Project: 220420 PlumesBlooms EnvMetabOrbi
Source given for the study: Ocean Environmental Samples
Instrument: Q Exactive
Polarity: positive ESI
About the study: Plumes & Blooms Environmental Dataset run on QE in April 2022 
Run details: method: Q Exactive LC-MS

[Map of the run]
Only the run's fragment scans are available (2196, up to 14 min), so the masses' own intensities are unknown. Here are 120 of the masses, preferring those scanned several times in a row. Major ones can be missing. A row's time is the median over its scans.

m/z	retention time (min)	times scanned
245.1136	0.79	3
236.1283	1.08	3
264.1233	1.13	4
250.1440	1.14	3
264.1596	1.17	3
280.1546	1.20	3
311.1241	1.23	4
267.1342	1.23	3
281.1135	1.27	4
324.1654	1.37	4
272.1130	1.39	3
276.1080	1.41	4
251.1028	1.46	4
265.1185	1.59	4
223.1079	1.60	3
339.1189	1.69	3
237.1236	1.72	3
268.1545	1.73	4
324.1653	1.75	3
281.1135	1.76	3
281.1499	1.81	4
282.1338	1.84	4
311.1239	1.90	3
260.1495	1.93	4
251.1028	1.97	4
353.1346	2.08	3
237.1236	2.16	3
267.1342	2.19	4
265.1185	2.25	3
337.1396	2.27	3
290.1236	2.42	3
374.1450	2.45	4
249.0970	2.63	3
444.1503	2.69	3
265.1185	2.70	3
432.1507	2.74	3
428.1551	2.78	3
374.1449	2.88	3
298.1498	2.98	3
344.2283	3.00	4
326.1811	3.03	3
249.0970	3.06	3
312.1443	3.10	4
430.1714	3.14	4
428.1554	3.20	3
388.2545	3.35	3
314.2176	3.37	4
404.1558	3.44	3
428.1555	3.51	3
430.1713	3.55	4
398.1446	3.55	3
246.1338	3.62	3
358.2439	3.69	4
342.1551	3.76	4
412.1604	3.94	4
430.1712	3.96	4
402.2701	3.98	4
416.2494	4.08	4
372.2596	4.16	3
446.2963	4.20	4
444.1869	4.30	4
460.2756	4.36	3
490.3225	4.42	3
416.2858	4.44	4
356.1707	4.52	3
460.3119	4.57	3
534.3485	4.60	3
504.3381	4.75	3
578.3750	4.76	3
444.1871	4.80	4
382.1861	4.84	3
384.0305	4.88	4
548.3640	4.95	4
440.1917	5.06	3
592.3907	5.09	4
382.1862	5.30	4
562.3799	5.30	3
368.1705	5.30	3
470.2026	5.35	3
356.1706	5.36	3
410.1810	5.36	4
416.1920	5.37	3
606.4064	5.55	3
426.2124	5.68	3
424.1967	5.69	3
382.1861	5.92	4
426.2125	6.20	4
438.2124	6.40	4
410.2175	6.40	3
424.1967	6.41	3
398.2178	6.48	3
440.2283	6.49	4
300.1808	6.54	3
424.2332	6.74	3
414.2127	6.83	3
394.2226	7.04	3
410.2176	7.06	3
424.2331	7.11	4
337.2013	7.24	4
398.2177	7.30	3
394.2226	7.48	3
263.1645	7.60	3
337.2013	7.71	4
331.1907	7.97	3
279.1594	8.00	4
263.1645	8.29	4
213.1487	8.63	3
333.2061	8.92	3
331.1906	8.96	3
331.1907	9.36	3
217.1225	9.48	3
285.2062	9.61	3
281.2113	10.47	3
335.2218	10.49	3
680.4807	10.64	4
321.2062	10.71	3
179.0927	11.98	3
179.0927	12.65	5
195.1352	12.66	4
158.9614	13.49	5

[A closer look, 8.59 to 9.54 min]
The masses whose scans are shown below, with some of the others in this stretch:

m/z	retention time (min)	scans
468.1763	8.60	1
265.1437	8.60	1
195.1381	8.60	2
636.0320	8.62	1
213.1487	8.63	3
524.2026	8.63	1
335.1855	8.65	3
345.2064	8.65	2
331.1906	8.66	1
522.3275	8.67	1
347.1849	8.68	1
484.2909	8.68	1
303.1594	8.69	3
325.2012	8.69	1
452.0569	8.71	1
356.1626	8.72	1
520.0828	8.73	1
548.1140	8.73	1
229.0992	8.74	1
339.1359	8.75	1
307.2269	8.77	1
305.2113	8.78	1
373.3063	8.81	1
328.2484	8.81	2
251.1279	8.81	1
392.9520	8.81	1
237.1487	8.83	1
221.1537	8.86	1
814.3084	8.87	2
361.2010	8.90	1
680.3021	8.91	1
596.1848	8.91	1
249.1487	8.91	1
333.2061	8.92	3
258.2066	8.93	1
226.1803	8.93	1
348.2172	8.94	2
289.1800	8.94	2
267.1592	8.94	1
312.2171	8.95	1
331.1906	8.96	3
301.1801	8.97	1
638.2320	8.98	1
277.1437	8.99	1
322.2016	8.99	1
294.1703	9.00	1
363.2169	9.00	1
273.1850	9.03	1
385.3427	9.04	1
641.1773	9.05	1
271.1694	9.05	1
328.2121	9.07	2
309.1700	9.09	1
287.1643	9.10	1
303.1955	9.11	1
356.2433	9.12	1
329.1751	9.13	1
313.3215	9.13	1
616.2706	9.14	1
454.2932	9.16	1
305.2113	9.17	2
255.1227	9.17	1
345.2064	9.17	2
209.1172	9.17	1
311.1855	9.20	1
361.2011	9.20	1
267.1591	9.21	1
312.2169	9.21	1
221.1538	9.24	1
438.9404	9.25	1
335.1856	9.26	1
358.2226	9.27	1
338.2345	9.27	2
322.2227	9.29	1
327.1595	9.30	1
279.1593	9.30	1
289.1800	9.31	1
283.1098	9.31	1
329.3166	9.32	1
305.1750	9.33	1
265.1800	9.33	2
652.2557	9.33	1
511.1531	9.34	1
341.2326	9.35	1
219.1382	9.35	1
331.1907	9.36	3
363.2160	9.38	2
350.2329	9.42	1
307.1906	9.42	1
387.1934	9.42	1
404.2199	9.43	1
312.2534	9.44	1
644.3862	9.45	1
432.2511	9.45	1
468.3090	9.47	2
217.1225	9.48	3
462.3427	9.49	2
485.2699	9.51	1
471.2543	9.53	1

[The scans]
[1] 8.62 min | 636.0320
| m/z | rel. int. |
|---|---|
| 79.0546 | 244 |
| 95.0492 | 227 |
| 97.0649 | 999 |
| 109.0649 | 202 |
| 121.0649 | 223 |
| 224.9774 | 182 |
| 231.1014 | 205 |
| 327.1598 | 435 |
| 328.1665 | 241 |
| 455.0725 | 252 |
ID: Low-mass fragments fit 121.0649 C8H9O+, 109.0649 C7H9O+, 97.0649 C6H9O+, 95.0492 C6H7O+, 79.0546 C6H7+.

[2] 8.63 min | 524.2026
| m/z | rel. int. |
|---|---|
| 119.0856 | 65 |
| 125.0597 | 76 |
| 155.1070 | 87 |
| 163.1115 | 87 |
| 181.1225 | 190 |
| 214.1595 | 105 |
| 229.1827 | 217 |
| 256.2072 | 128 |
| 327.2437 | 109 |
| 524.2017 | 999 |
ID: Low-mass fragments fit 163.1115 C11H15O+, 155.1070 C9H15O2+, 125.0597 C7H9O2+, 119.0856 C9H11+.

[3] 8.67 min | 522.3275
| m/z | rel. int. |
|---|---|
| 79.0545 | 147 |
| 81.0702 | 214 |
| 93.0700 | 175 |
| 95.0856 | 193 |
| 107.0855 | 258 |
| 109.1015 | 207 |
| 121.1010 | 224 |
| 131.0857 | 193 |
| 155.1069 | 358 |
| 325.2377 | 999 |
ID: Ion C25H48NO10+, likely [M+NH4]+ of C25H44O10; structure open. Confidence 0.75.
Assigned peaks:
79.0545 = C6H7+
81.0702 = C6H9+
93.0700 = C7H9+
95.0856 = C7H11+
107.0855 = C8H11+
109.1015 = C8H13+
121.1010 = C9H13+
131.0857 = C10H11+
155.1069 = C9H15O2+
325.2377 = C19H33O4+ loss of C6H15NO6

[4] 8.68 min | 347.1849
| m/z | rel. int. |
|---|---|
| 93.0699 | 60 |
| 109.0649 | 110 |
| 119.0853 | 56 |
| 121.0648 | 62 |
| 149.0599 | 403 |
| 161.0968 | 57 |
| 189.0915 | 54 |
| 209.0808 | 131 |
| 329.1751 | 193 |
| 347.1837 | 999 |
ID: The ion is C20H27O5+. A better scan would help confirm this. Confidence 0.98.
Assigned peaks:
93.0699 = C7H9+
109.0649 = C7H9O+
119.0853 = C9H11+
121.0648 = C8H9O+
149.0599 = C9H9O2+ loss of C11H18O3
161.0968 = C11H13O+ loss of C9H14O4
189.0915 = C12H13O2+ loss of C8H14O3
209.0808 = C11H13O4+ loss of C9H14O
329.1751 = C20H25O4+ loss of H2O
347.1837 = C20H27O5+ (precursor)

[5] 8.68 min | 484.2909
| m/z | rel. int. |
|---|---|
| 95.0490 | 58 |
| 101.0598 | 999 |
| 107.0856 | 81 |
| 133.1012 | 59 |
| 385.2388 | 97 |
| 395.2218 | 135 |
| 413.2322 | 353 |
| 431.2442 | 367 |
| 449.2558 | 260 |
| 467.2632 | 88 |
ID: Ion C25H42NO8+, likely [M+NH4]+ of C25H38O8; structure open. Confidence 0.93.
Assigned peaks:
95.0490 = C6H7O+
101.0598 = C5H9O2+
107.0856 = C8H11+
133.1012 = C10H13+
385.2388 = C24H33O4+
395.2218 = C25H31O4+
413.2322 = C25H33O5+
431.2442 = C25H35O6+ loss of 2 H2O + NH3
467.2632 = C25H39O8+ loss of NH3

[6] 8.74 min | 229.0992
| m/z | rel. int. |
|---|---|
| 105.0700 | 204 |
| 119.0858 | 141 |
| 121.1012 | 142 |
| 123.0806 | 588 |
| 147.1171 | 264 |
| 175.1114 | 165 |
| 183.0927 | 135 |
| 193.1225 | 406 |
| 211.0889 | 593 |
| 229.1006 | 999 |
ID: The ion is C12H18ClO2+. Confidence 0.92.
Assigned peaks:
105.0700 = C8H9+ loss of C4H9ClO2
119.0858 = C9H11+ loss of C3H7ClO2
121.1012 = C9H13+ loss of C3H5ClO2
123.0806 = C8H11O+ loss of C4H7ClO
147.1171 = C11H15+ loss of CH3ClO2
175.1114 = C12H15O+
193.1225 = C12H17O2+ loss of HCl
211.0889 = C12H16ClO+ loss of H2O
229.1006 = C12H18ClO2+ (precursor)

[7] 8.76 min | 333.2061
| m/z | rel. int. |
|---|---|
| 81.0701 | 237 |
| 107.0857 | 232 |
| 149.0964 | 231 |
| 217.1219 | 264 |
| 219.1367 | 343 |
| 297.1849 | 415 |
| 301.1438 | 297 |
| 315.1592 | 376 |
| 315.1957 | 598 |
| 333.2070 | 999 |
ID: The ion is C20H29O4+. Confidence 0.99.
Assigned peaks:
81.0701 = C6H9+
107.0857 = C8H11+
149.0964 = C10H13O+ loss of C10H16O3
217.1219 = C14H17O2+ loss of C6H12O2
297.1849 = C20H25O2+ loss of 2 H2O
315.1957 = C20H27O3+ loss of H2O
333.2070 = C20H29O4+ (precursor)

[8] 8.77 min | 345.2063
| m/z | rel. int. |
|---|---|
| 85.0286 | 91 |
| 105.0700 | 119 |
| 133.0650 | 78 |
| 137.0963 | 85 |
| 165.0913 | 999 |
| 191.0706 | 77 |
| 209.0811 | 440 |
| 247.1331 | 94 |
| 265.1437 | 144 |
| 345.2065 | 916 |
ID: The ion is C21H29O4+. Confidence 1.00.
Assigned peaks:
85.0286 = C4H5O2+
105.0700 = C8H9+
133.0650 = C9H9O+
137.0963 = C9H13O+
165.0913 = C10H13O2+ loss of C11H16O2
191.0706 = C11H11O3+ loss of C10H18O
209.0811 = C11H13O4+ loss of C10H16
247.1331 = C15H19O3+ loss of C6H10O
265.1437 = C15H21O4+ loss of C6H8
345.2065 = C21H29O4+ (precursor)

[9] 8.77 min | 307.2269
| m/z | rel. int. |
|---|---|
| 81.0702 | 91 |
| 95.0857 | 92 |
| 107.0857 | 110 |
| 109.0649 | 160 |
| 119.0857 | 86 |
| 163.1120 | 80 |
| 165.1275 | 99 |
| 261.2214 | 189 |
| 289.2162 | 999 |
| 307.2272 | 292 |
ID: The ion is C19H31O3+. Confidence 1.00.
Assigned peaks:
81.0702 = C6H9+
95.0857 = C7H11+
107.0857 = C8H11+
109.0649 = C7H9O+ loss of C12H22O2
119.0857 = C9H11+ loss of C10H20O3
163.1120 = C11H15O+ loss of C8H16O2
165.1275 = C11H17O+ loss of C8H14O2
261.2214 = C18H29O+ loss of CH2O2
289.2162 = C19H29O2+ loss of H2O
307.2272 = C19H31O3+ (precursor)

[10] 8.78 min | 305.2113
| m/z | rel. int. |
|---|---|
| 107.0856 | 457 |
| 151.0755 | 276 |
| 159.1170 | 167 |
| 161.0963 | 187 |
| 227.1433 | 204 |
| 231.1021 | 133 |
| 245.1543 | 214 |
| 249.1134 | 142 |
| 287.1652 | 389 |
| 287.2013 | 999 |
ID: The ion is C19H29O3+. Confidence 1.00.
Assigned peaks:
107.0856 = C8H11+ loss of C11H18O3
151.0755 = C9H11O2+ loss of C10H18O
159.1170 = C12H15+ loss of C7H14O3
161.0963 = C11H13O+ loss of C8H16O2
227.1433 = C16H19O+
245.1543 = C16H21O2+ loss of C3H8O
287.2013 = C19H27O2+ loss of H2O

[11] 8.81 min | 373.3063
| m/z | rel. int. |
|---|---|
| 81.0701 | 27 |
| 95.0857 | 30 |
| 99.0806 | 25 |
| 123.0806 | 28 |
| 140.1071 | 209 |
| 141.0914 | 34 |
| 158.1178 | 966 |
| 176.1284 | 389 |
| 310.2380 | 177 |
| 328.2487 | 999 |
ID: Ion formula probably C20H41N2O4+. Confidence 0.71.
Assigned peaks:
140.1071 = C8H14NO+
158.1178 = C8H16NO2+
176.1284 = C8H18NO3+ loss of C12H23NO
310.2380 = C18H32NO3+
328.2487 = C18H34NO4+ loss of C2H7N

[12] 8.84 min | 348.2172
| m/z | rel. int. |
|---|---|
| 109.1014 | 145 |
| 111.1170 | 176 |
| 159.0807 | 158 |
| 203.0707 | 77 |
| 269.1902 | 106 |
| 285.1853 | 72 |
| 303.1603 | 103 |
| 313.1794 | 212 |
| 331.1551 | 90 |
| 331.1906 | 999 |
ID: Ion C20H30NO4+, likely [M+NH4]+ of C20H26O4; structure open. Confidence 0.97.
Assigned peaks:
109.1014 = C8H13+
111.1170 = C8H15+
159.0807 = C11H11O+ loss of C9H19NO3
203.0707 = C12H11O3+ loss of C8H19NO
269.1902 = C19H25O+ loss of CH5NO3
285.1853 = C19H25O2+ loss of CH5NO2
303.1603 = C18H23O4+ loss of C2H7N
313.1794 = C20H25O3+ loss of H2O + NH3
331.1906 = C20H27O4+ loss of NH3

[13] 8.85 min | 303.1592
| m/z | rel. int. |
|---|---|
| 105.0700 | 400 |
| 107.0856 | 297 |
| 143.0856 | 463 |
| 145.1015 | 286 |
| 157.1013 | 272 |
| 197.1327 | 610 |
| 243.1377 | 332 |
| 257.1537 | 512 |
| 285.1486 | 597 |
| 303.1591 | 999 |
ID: The ion is C18H23O4+. Confidence 1.00.
Assigned peaks:
105.0700 = C8H9+ loss of C10H14O4
107.0856 = C8H11+ loss of C10H12O4
143.0856 = C11H11+ loss of C7H12O4
145.1015 = C11H13+ loss of C7H10O4
157.1013 = C12H13+ loss of C6H10O4
197.1327 = C15H17+ loss of C3H6O4
243.1377 = C16H19O2+ loss of C2H4O2
257.1537 = C17H21O2+ loss of CH2O2
285.1486 = C18H21O3+ loss of H2O
303.1591 = C18H23O4+ (precursor)

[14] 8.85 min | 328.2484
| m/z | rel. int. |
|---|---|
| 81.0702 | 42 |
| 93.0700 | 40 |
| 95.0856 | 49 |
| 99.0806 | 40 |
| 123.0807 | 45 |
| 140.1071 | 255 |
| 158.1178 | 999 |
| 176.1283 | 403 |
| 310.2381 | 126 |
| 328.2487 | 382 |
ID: C18H33NO4, [M+H]+: CC(C)CC1NC(=O)CCCCCCCC(C)OC(=O)CC1O or an isomer (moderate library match).
Assigned peaks:
123.0807 = C8H11O+
140.1071 = C8H14NO+ loss of C10H20O3
158.1178 = C8H16NO2+ loss of C10H18O2
176.1283 = C8H18NO3+ loss of C10H16O
310.2381 = C18H32NO3+ loss of H2O
328.2487 = C18H34NO4+ (precursor)

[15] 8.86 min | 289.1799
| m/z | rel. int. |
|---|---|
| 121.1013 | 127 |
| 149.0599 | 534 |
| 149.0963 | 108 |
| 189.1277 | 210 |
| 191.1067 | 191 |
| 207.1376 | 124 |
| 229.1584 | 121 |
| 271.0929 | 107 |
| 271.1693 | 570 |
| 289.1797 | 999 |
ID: The ion is C18H25O3+. Confidence 1.00.
Assigned peaks:
121.1013 = C9H13+ loss of C9H12O3
149.0599 = C9H9O2+ loss of C9H16O
149.0963 = C10H13O+ loss of C8H12O2
189.1277 = C13H17O+ loss of C5H8O2
191.1067 = C12H15O2+ loss of C6H10O
207.1376 = C13H19O2+ loss of C5H6O
229.1584 = C16H21O+ loss of C2H4O2
271.1693 = C18H23O2+ loss of H2O
289.1797 = C18H25O3+ (precursor)

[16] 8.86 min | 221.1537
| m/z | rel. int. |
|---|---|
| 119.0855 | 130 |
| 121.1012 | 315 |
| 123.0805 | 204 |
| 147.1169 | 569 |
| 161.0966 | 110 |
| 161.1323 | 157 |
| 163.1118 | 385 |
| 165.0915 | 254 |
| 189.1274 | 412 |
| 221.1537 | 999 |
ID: The ion is C14H21O2+. Confidence 1.00.
Assigned peaks:
119.0855 = C9H11+ loss of C5H10O2
121.1012 = C9H13+ loss of C5H8O2
123.0805 = C8H11O+ loss of C6H10O
147.1169 = C11H15+ loss of C3H6O2
161.0966 = C11H13O+ loss of C3H8O
161.1323 = C12H17+ loss of C2H4O2
163.1118 = C11H15O+ loss of C3H6O
165.0915 = C10H13O2+ loss of C4H8
189.1274 = C13H17O+ loss of CH4O
221.1537 = C14H21O2+ (precursor)

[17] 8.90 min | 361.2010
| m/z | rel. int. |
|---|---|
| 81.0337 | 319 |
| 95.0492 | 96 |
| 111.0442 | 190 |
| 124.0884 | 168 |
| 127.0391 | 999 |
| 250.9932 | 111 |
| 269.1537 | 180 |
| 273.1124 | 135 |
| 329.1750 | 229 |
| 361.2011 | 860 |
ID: The ion is C21H29O5+. Confidence 0.98.
Assigned peaks:
81.0337 = C5H5O+
95.0492 = C6H7O+
111.0442 = C6H7O2+
127.0391 = C6H7O3+
269.1537 = C18H21O2+ loss of C3H8O3
273.1124 = C16H17O4+ loss of C5H12O
329.1750 = C20H25O4+ loss of CH4O
361.2011 = C21H29O5+ (precursor)

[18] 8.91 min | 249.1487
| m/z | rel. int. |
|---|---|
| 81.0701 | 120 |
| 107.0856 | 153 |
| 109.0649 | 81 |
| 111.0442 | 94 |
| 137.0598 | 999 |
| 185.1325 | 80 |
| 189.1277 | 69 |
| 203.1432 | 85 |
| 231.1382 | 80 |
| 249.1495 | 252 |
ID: The ion is C15H21O3+. Confidence 1.00.
Assigned peaks:
81.0701 = C6H9+ loss of C9H12O3
107.0856 = C8H11+ loss of C7H10O3
109.0649 = C7H9O+ loss of C8H12O2
111.0442 = C6H7O2+ loss of C9H14O
137.0598 = C8H9O2+ loss of C7H12O
185.1325 = C14H17+ loss of CH2O2 + H2O
189.1277 = C13H17O+ loss of C2H4O2
203.1432 = C14H19O+ loss of CH2O2
231.1382 = C15H19O2+ loss of H2O
249.1495 = C15H21O3+ (precursor)

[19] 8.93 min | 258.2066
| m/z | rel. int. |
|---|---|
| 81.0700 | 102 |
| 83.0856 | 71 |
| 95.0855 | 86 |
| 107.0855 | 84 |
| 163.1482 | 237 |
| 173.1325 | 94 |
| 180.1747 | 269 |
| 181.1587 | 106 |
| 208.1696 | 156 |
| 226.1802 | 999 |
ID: The ion is C14H28NO3+. Confidence 1.00. Likely class: Fatty Acyls.
Assigned peaks:
81.0700 = C6H9+ loss of C8H19NO3
83.0856 = C6H11+ loss of C8H17NO3
95.0855 = C7H11+ loss of C7H17NO3
107.0855 = C8H11+
163.1482 = C12H19+
173.1325 = C13H17+
180.1747 = C12H22N+ loss of C2H6O3
181.1587 = C12H21O+ loss of C2H7NO2
208.1696 = C13H22NO+
226.1802 = C13H24NO2+ loss of CH4O

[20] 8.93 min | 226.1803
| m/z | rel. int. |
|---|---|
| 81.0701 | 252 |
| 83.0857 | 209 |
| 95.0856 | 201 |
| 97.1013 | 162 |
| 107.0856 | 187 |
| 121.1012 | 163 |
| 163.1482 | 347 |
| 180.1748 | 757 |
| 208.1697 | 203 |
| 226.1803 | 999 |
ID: Level 3: related to the [M+H-H2O]+ ion of Brassylic acid, O=C(O)CCCCCCCCCCCC(=O)O, with +HN -O (-0.9840 Da). That gives C13H24NO2+. Likely change: O replaced by NH (such as acid to amide). The formula is firmer than the structure.
Assigned peaks:
81.0701 = C6H9+ loss of C7H15NO2
83.0857 = C6H11+ loss of C7H13NO2
95.0856 = C7H11+ loss of C6H13NO2
97.1013 = C7H13+ loss of C6H11NO2
107.0856 = C8H11+ loss of C5H13NO2
121.1012 = C9H13+ loss of C4H11NO2
163.1482 = C12H19+ loss of CH5NO2
180.1748 = C12H22N+ loss of CH2O2
208.1697 = C13H22NO+ loss of H2O
226.1803 = C13H24NO2+ (precursor)

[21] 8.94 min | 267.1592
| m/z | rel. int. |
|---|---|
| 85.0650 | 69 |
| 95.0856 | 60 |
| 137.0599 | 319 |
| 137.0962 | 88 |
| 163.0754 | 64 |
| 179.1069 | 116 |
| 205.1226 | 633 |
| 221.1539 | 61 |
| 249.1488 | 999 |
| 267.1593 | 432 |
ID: The ion is C15H23O4+. Confidence 1.00.
Assigned peaks:
85.0650 = C5H9O+ loss of C10H14O3
95.0856 = C7H11+ loss of C8H12O4
137.0599 = C8H9O2+ loss of C7H14O2
137.0962 = C9H13O+ loss of C6H10O3
163.0754 = C10H11O2+ loss of C5H12O2
179.1069 = C11H15O2+ loss of C4H8O2
205.1226 = C13H17O2+ loss of C2H6O2
221.1539 = C14H21O2+ loss of CH2O2
249.1488 = C15H21O3+ loss of H2O
267.1593 = C15H23O4+ (precursor)

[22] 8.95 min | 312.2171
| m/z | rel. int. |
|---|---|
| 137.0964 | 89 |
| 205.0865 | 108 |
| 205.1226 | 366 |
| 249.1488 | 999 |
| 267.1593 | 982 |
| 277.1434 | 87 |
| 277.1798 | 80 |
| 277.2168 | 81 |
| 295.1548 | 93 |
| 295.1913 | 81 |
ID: Ion C17H30NO4+, likely [M+NH4]+ of C17H26O4; structure open. Confidence 0.97.
Assigned peaks:
137.0964 = C9H13O+ loss of C8H17NO3
249.1488 = C15H21O3+
267.1593 = C15H23O4+ loss of C2H7N
277.1798 = C17H25O3+ loss of H2O + NH3
295.1913 = C17H27O4+ loss of NH3

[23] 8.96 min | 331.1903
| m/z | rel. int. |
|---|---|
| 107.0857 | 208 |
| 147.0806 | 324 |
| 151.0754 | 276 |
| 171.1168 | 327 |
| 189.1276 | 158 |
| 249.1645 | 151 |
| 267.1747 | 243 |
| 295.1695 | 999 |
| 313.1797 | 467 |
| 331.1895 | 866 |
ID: Comes out with scan 12, and together they fit one molecule, C20H26O4, as [M+NH4]+ there and [M+H]+ here. That would make the ion C20H27O4+.
Assigned peaks:
107.0857 = C8H11+
147.0806 = C10H11O+ loss of C10H16O3
151.0754 = C9H11O2+ loss of C11H16O2
171.1168 = C13H15+ loss of C7H12O4
189.1276 = C13H17O+ loss of C7H10O3
249.1645 = C19H21+
267.1747 = C19H23O+ loss of CH2O2 + H2O
295.1695 = C20H23O2+ loss of 2 H2O
313.1797 = C20H25O3+ loss of H2O
331.1895 = C20H27O4+ (precursor)

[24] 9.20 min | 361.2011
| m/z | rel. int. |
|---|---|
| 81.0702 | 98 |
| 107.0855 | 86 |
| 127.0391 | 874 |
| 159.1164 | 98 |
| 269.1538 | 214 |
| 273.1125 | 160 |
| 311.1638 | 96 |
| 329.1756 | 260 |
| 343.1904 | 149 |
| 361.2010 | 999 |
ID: The ion is C21H29O5+. Confidence 1.00.
Assigned peaks:
81.0702 = C6H9+
107.0855 = C8H11+
127.0391 = C6H7O3+
159.1164 = C12H15+
269.1538 = C18H21O2+ loss of C3H8O3
273.1125 = C16H17O4+ loss of C5H12O
311.1638 = C20H23O3+
329.1756 = C20H25O4+ loss of CH4O
343.1904 = C21H27O4+ loss of H2O
361.2010 = C21H29O5+ (precursor)

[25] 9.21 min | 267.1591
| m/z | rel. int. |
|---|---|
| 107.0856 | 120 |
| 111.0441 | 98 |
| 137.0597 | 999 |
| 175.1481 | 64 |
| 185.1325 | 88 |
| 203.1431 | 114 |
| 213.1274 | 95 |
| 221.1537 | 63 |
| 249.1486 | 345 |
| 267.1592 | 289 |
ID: The ion is C15H23O4+. Confidence 1.00.
Assigned peaks:
107.0856 = C8H11+ loss of C7H12O4
111.0441 = C6H7O2+ loss of C9H16O2
137.0597 = C8H9O2+ loss of C7H14O2
175.1481 = C13H19+ loss of C2H4O4
185.1325 = C14H17+
203.1431 = C14H19O+ loss of CH2O2 + H2O
213.1274 = C15H17O+ loss of 3 H2O
221.1537 = C14H21O2+ loss of CH2O2
249.1486 = C15H21O3+ loss of H2O
267.1592 = C15H23O4+ (precursor)

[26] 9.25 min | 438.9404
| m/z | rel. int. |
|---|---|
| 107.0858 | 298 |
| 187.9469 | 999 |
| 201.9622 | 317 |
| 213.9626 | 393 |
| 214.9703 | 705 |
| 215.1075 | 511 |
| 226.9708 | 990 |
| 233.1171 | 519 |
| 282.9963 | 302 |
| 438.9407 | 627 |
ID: Low-mass fragments fit 107.0858 C8H11+.

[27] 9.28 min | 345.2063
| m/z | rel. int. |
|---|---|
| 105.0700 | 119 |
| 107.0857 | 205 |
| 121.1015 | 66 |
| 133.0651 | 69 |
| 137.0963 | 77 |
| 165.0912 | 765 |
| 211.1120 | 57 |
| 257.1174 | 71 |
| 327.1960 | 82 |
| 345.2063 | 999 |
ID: The ion is C21H29O4+. Confidence 1.00.
Assigned peaks:
105.0700 = C8H9+
107.0857 = C8H11+
121.1015 = C9H13+
133.0651 = C9H9O+
137.0963 = C9H13O+
165.0912 = C10H13O2+ loss of C11H16O2
211.1120 = C15H15O+ loss of C6H14O3
257.1174 = C16H17O3+ loss of C5H12O
327.1960 = C21H27O3+ loss of H2O
345.2063 = C21H29O4+ (precursor)

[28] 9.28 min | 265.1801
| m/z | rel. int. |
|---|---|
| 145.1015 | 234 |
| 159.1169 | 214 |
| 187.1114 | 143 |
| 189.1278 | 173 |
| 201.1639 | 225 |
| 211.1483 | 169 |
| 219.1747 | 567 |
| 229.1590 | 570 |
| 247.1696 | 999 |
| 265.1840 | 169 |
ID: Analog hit: parthenolide | C=C1C(=O)OC2C1CCC(C)=CCCC1(C)OC21 | [M+H]+ | delta +16.0313 | +CH4. Likely C16H24O3, observed as [M+H]+. The link is tentative.
Assigned peaks:
145.1015 = C11H13+ loss of C5H12O3
159.1169 = C12H15+ loss of C4H10O3
187.1114 = C13H15O+
189.1278 = C13H17O+ loss of C3H8O2
201.1639 = C15H21+ loss of CH2O2 + H2O
211.1483 = C16H19+ loss of 3 H2O
219.1747 = C15H23O+ loss of CH2O2
229.1590 = C16H21O+ loss of 2 H2O
247.1696 = C16H23O2+ loss of H2O

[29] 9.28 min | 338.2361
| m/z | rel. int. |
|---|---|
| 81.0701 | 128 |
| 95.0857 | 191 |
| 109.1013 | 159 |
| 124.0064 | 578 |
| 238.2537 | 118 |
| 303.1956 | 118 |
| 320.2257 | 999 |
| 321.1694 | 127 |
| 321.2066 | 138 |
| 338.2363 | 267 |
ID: Ion C16H36NO4S+, likely [M+H]+ of C16H35NO4S; structure open. Confidence 0.98. Likely class: Organic sulfonic acids and derivatives.
Assigned peaks:
81.0701 = C6H9+
95.0857 = C7H11+
109.1013 = C8H13+
124.0064 = C2H6NO3S+
238.2537 = C16H32N+
320.2257 = C16H34NO3S+ loss of H2O
338.2363 = C16H36NO4S+ (precursor)
Structure candidates for C16H35NO4S [M+H]+, most likely first:
CCCCCCCCCCCCCC(O)C(N)CS(=O)(=O)O (in silico) 0.12
not listed 0.88

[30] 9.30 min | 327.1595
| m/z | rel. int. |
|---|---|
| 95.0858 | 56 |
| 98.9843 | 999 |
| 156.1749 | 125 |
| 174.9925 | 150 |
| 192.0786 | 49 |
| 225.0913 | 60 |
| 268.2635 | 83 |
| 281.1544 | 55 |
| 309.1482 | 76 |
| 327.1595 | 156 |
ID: Ion formula probably C20H23O4+. Much of the strong signal is not assigned to this ion.

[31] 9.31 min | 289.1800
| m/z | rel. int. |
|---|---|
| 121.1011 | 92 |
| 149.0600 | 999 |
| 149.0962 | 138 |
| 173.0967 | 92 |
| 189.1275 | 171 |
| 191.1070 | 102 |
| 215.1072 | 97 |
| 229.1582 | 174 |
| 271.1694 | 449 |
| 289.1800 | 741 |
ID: The ion is C18H25O3+. Confidence 1.00.
Assigned peaks:
121.1011 = C9H13+ loss of C9H12O3
149.0600 = C9H9O2+ loss of C9H16O
149.0962 = C10H13O+ loss of C8H12O2
173.0967 = C12H13O+ loss of C6H12O2
189.1275 = C13H17O+ loss of C5H8O2
191.1070 = C12H15O2+ loss of C6H10O
215.1072 = C14H15O2+ loss of C4H10O
229.1582 = C16H21O+ loss of C2H4O2
271.1694 = C18H23O2+ loss of H2O
289.1800 = C18H25O3+ (precursor)

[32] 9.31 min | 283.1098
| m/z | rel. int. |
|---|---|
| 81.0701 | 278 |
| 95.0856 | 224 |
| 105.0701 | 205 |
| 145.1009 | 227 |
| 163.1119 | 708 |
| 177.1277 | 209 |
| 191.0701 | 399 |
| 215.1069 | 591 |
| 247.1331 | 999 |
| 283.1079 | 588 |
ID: Formula candidates: C15H20ClO3+ 0.17. Neutral losses: HCl to 247.1331. Low-mass fragments fit 163.1119 C11H15O+, 145.1009 C11H13+, 105.0701 C8H9+, 95.0856 C7H11+, 81.0701 C6H9+.

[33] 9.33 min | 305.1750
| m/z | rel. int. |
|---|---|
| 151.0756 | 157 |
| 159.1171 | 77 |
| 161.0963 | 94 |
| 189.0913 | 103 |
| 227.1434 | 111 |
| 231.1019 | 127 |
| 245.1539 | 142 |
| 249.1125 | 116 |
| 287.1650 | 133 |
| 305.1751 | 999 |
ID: The ion is C18H25O4+. Confidence 1.00.
Assigned peaks:
151.0756 = C9H11O2+ loss of C9H14O2
159.1171 = C12H15+ loss of C6H10O4
161.0963 = C11H13O+ loss of C7H12O3
189.0913 = C12H13O2+ loss of C6H12O2
227.1434 = C16H19O+ loss of C2H6O3
231.1019 = C14H15O3+ loss of C4H10O
245.1539 = C16H21O2+ loss of C2H4O2
249.1125 = C14H17O4+ loss of C4H8
287.1650 = C18H23O3+ loss of H2O
305.1751 = C18H25O4+ (precursor)

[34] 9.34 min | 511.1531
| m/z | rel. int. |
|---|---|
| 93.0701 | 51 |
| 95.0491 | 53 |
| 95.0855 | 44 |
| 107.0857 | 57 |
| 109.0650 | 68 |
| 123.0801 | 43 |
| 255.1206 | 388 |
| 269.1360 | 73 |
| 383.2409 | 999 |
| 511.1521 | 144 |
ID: Low-mass fragments fit 109.0650 C7H9O+, 107.0857 C8H11+, 95.0491 C6H7O+, 93.0701 C7H9+.

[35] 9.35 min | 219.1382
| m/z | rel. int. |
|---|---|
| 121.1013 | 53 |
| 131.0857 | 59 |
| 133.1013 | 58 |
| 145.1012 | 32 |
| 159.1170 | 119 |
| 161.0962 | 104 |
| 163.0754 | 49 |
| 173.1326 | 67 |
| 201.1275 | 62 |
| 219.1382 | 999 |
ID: The ion is C14H19O2+. Confidence 1.00.
Assigned peaks:
121.1013 = C9H13+ loss of C5H6O2
131.0857 = C10H11+ loss of C4H8O2
133.1013 = C10H13+ loss of C4H6O2
145.1012 = C11H13+ loss of C3H6O2
159.1170 = C12H15+ loss of C2H4O2
161.0962 = C11H13O+ loss of C3H6O
163.0754 = C10H11O2+ loss of C4H8
173.1326 = C13H17+ loss of CH2O2
201.1275 = C14H17O+ loss of H2O
219.1382 = C14H19O2+ (precursor)

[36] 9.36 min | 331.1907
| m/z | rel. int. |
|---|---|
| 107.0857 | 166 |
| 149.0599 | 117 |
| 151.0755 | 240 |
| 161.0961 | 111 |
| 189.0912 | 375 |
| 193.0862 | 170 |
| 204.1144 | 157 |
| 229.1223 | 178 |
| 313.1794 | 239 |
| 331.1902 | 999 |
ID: The ion is C20H27O4+. Confidence 1.00.
Assigned peaks:
107.0857 = C8H11+
149.0599 = C9H9O2+ loss of C11H18O2
151.0755 = C9H11O2+ loss of C11H16O2
161.0961 = C11H13O+ loss of C9H14O3
189.0912 = C12H13O2+ loss of C8H14O2
193.0862 = C11H13O3+ loss of C9H14O
204.1144 = C13H16O2+•
229.1223 = C15H17O2+ loss of C5H10O2
313.1794 = C20H25O3+ loss of H2O
331.1902 = C20H27O4+ (precursor)

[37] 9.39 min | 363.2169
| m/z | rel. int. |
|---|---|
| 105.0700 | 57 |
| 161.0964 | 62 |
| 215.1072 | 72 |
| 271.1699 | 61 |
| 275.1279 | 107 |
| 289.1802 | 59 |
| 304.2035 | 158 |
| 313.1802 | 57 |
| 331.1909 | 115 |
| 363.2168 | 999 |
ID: Ion C21H31O5+, likely [M+H]+ of C21H30O5; structure open. Confidence 0.90.
Assigned peaks:
105.0700 = C8H9+
161.0964 = C11H13O+
215.1072 = C14H15O2+ loss of C7H16O3
271.1699 = C18H23O2+ loss of C3H8O3
275.1279 = C16H19O4+ loss of C5H12O
289.1802 = C18H25O3+ loss of C3H6O2
304.2035 = C19H28O3+•
313.1802 = C20H25O3+
331.1909 = C20H27O4+ loss of CH4O
363.2168 = C21H31O5+ (precursor)

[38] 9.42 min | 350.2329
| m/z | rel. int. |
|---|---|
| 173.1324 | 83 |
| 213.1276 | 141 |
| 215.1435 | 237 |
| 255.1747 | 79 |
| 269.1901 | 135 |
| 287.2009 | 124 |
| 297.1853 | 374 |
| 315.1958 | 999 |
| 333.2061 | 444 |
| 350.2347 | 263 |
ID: Ion C20H32NO4+, likely [M+NH4]+ of C20H28O4; structure open. Confidence 0.99.
Assigned peaks:
173.1324 = C13H17+ loss of C7H15NO4
215.1435 = C15H19O+ loss of C5H13NO3
255.1747 = C18H23O+
269.1901 = C19H25O+
287.2009 = C19H27O2+ loss of CH5NO2
297.1853 = C20H25O2+ loss of 2 H2O + NH3
315.1958 = C20H27O3+ loss of H2O + NH3
333.2061 = C20H29O4+ loss of NH3
350.2347 = C20H32NO4+ (precursor)

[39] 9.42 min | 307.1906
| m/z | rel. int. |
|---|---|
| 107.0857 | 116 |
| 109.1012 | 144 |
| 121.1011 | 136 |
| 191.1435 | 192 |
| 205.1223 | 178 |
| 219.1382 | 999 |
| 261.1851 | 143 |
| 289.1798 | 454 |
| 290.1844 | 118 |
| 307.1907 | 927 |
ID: The ion is C18H27O4+. Confidence 1.00.
Assigned peaks:
107.0857 = C8H11+
109.1012 = C8H13+ loss of C10H14O4
121.1011 = C9H13+ loss of C9H14O4
191.1435 = C13H19O+ loss of C5H8O3
205.1223 = C13H17O2+ loss of C5H10O2
219.1382 = C14H19O2+ loss of C4H8O2
261.1851 = C17H25O2+ loss of CH2O2
289.1798 = C18H25O3+ loss of H2O
307.1907 = C18H27O4+ (precursor)

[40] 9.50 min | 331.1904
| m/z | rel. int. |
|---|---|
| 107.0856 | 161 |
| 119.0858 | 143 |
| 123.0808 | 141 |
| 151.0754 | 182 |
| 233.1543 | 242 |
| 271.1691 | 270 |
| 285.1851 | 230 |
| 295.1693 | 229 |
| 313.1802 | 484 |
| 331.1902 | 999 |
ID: The ion is C20H27O4+. Confidence 1.00.
Assigned peaks:
107.0856 = C8H11+
119.0858 = C9H11+
123.0808 = C8H11O+
151.0754 = C9H11O2+ loss of C11H16O2
233.1543 = C15H21O2+ loss of C5H6O2
271.1691 = C18H23O2+ loss of C2H4O2
285.1851 = C19H25O2+ loss of CH2O2
295.1693 = C20H23O2+ loss of 2 H2O
313.1802 = C20H25O3+ loss of H2O
331.1902 = C20H27O4+ (precursor)

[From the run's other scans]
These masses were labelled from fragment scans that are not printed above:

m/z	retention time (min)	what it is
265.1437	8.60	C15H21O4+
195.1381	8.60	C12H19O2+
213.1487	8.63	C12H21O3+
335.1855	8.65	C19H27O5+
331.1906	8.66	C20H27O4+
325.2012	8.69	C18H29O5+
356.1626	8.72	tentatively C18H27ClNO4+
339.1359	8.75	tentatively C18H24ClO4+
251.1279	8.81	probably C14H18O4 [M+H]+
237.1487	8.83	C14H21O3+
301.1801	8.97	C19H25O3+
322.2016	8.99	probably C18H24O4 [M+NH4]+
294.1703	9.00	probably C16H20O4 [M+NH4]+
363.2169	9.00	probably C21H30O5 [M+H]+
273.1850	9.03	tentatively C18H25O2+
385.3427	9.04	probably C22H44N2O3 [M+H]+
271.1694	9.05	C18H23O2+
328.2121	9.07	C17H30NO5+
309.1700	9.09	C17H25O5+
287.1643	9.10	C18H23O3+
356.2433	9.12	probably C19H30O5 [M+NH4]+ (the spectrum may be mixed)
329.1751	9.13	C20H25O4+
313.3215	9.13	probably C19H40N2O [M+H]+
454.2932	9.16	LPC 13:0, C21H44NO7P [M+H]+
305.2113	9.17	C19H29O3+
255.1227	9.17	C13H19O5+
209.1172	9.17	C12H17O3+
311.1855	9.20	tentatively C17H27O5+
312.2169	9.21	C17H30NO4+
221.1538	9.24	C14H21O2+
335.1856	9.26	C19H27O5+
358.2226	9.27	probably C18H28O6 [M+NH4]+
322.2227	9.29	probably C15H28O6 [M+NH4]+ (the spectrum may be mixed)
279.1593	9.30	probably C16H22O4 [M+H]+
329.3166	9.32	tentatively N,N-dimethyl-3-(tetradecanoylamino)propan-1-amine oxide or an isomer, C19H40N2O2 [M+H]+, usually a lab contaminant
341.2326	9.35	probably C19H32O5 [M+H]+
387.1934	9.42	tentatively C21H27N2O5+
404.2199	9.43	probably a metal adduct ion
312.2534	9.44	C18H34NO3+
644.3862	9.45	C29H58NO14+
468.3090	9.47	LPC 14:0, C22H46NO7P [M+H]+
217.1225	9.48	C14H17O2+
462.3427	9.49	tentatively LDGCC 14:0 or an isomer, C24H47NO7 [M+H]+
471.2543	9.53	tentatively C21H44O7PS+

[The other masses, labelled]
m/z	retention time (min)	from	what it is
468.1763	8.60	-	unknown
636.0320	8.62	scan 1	unknown
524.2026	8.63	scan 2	unknown
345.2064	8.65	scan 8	C21H29O4+
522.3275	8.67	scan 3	probably C25H44O10 [M+NH4]+
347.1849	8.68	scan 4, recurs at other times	probably C20H27O5+ (perhaps background, or a peak's tail)
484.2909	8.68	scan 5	probably C25H38O8 [M+NH4]+
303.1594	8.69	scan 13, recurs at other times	C18H23O4+ (perhaps background, or a peak's tail)
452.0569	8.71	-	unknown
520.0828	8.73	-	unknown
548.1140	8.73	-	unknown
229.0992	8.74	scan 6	C12H18ClO2+
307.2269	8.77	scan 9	C19H31O3+
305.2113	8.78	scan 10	C19H29O3+
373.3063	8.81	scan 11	tentatively C20H41N2O4+
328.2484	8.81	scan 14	tentatively CC(C)CC1NC(=O)CCCCCCCC(C)OC(=O)CC1O or an isomer, C18H33NO4 [M+H]+
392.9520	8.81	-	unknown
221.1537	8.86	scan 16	C14H21O2+
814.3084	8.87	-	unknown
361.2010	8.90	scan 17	C21H29O5+
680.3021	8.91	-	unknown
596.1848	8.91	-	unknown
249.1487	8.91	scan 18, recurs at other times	C15H21O3+ (perhaps background, or a peak's tail)
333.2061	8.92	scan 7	C20H29O4+
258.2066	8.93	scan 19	C14H28NO3+
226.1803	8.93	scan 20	C13H24NO2+
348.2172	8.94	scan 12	probably C20H26O4 [M+NH4]+
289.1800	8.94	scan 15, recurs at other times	C18H25O3+ (perhaps background, or a peak's tail)
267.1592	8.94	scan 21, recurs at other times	C15H23O4+ (perhaps background, or a peak's tail)
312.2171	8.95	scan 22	probably C17H26O4 [M+NH4]+
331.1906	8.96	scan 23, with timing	probably [M+H]+ of the molecule that gives 348.2172 (C20H26O4)
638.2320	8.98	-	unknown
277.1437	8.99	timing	probably [M+H]+ of the molecule that gives 294.1703 (C16H20O4)
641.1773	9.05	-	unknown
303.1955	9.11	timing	probably [M+H-2H2O]+ of the molecule that gives 356.2433 (C19H30O5)
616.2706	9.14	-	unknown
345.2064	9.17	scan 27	C21H29O4+
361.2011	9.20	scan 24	C21H29O5+
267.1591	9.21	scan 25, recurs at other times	C15H23O4+ (perhaps background, or a peak's tail)
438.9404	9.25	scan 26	unknown
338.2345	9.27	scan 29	probably C16H35NO4S [M+H]+
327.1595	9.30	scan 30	tentatively C20H23O4+ (the spectrum may be mixed)
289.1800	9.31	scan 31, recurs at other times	C18H25O3+ (perhaps background, or a peak's tail)
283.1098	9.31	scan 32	unknown
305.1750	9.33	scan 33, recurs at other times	C18H25O4+ (perhaps background, or a peak's tail)
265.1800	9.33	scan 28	probably C16H24O3 [M+H]+
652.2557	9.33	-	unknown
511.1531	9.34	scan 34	unknown
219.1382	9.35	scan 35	C14H19O2+
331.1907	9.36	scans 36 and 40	C20H27O4+
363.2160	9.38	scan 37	probably C21H30O5 [M+H]+
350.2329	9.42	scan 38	probably C20H28O4 [M+NH4]+
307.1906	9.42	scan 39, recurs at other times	C18H27O4+ (perhaps background, or a peak's tail)
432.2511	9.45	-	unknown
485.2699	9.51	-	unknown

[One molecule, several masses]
- At 8.94 min, 2 masses probably come from one molecule, C20H26O4: 348.2172 [M+NH4]+ and 331.1906 [M+H]+.
- At 9.00 min, 2 masses probably come from one molecule, C16H20O4: 294.1703 [M+NH4]+ and 277.1437 [M+H]+.
- At 9.12 min, 2 masses probably come from one molecule, C19H30O5: 356.2433 [M+NH4]+ and 303.1955 [M+H-2H2O]+.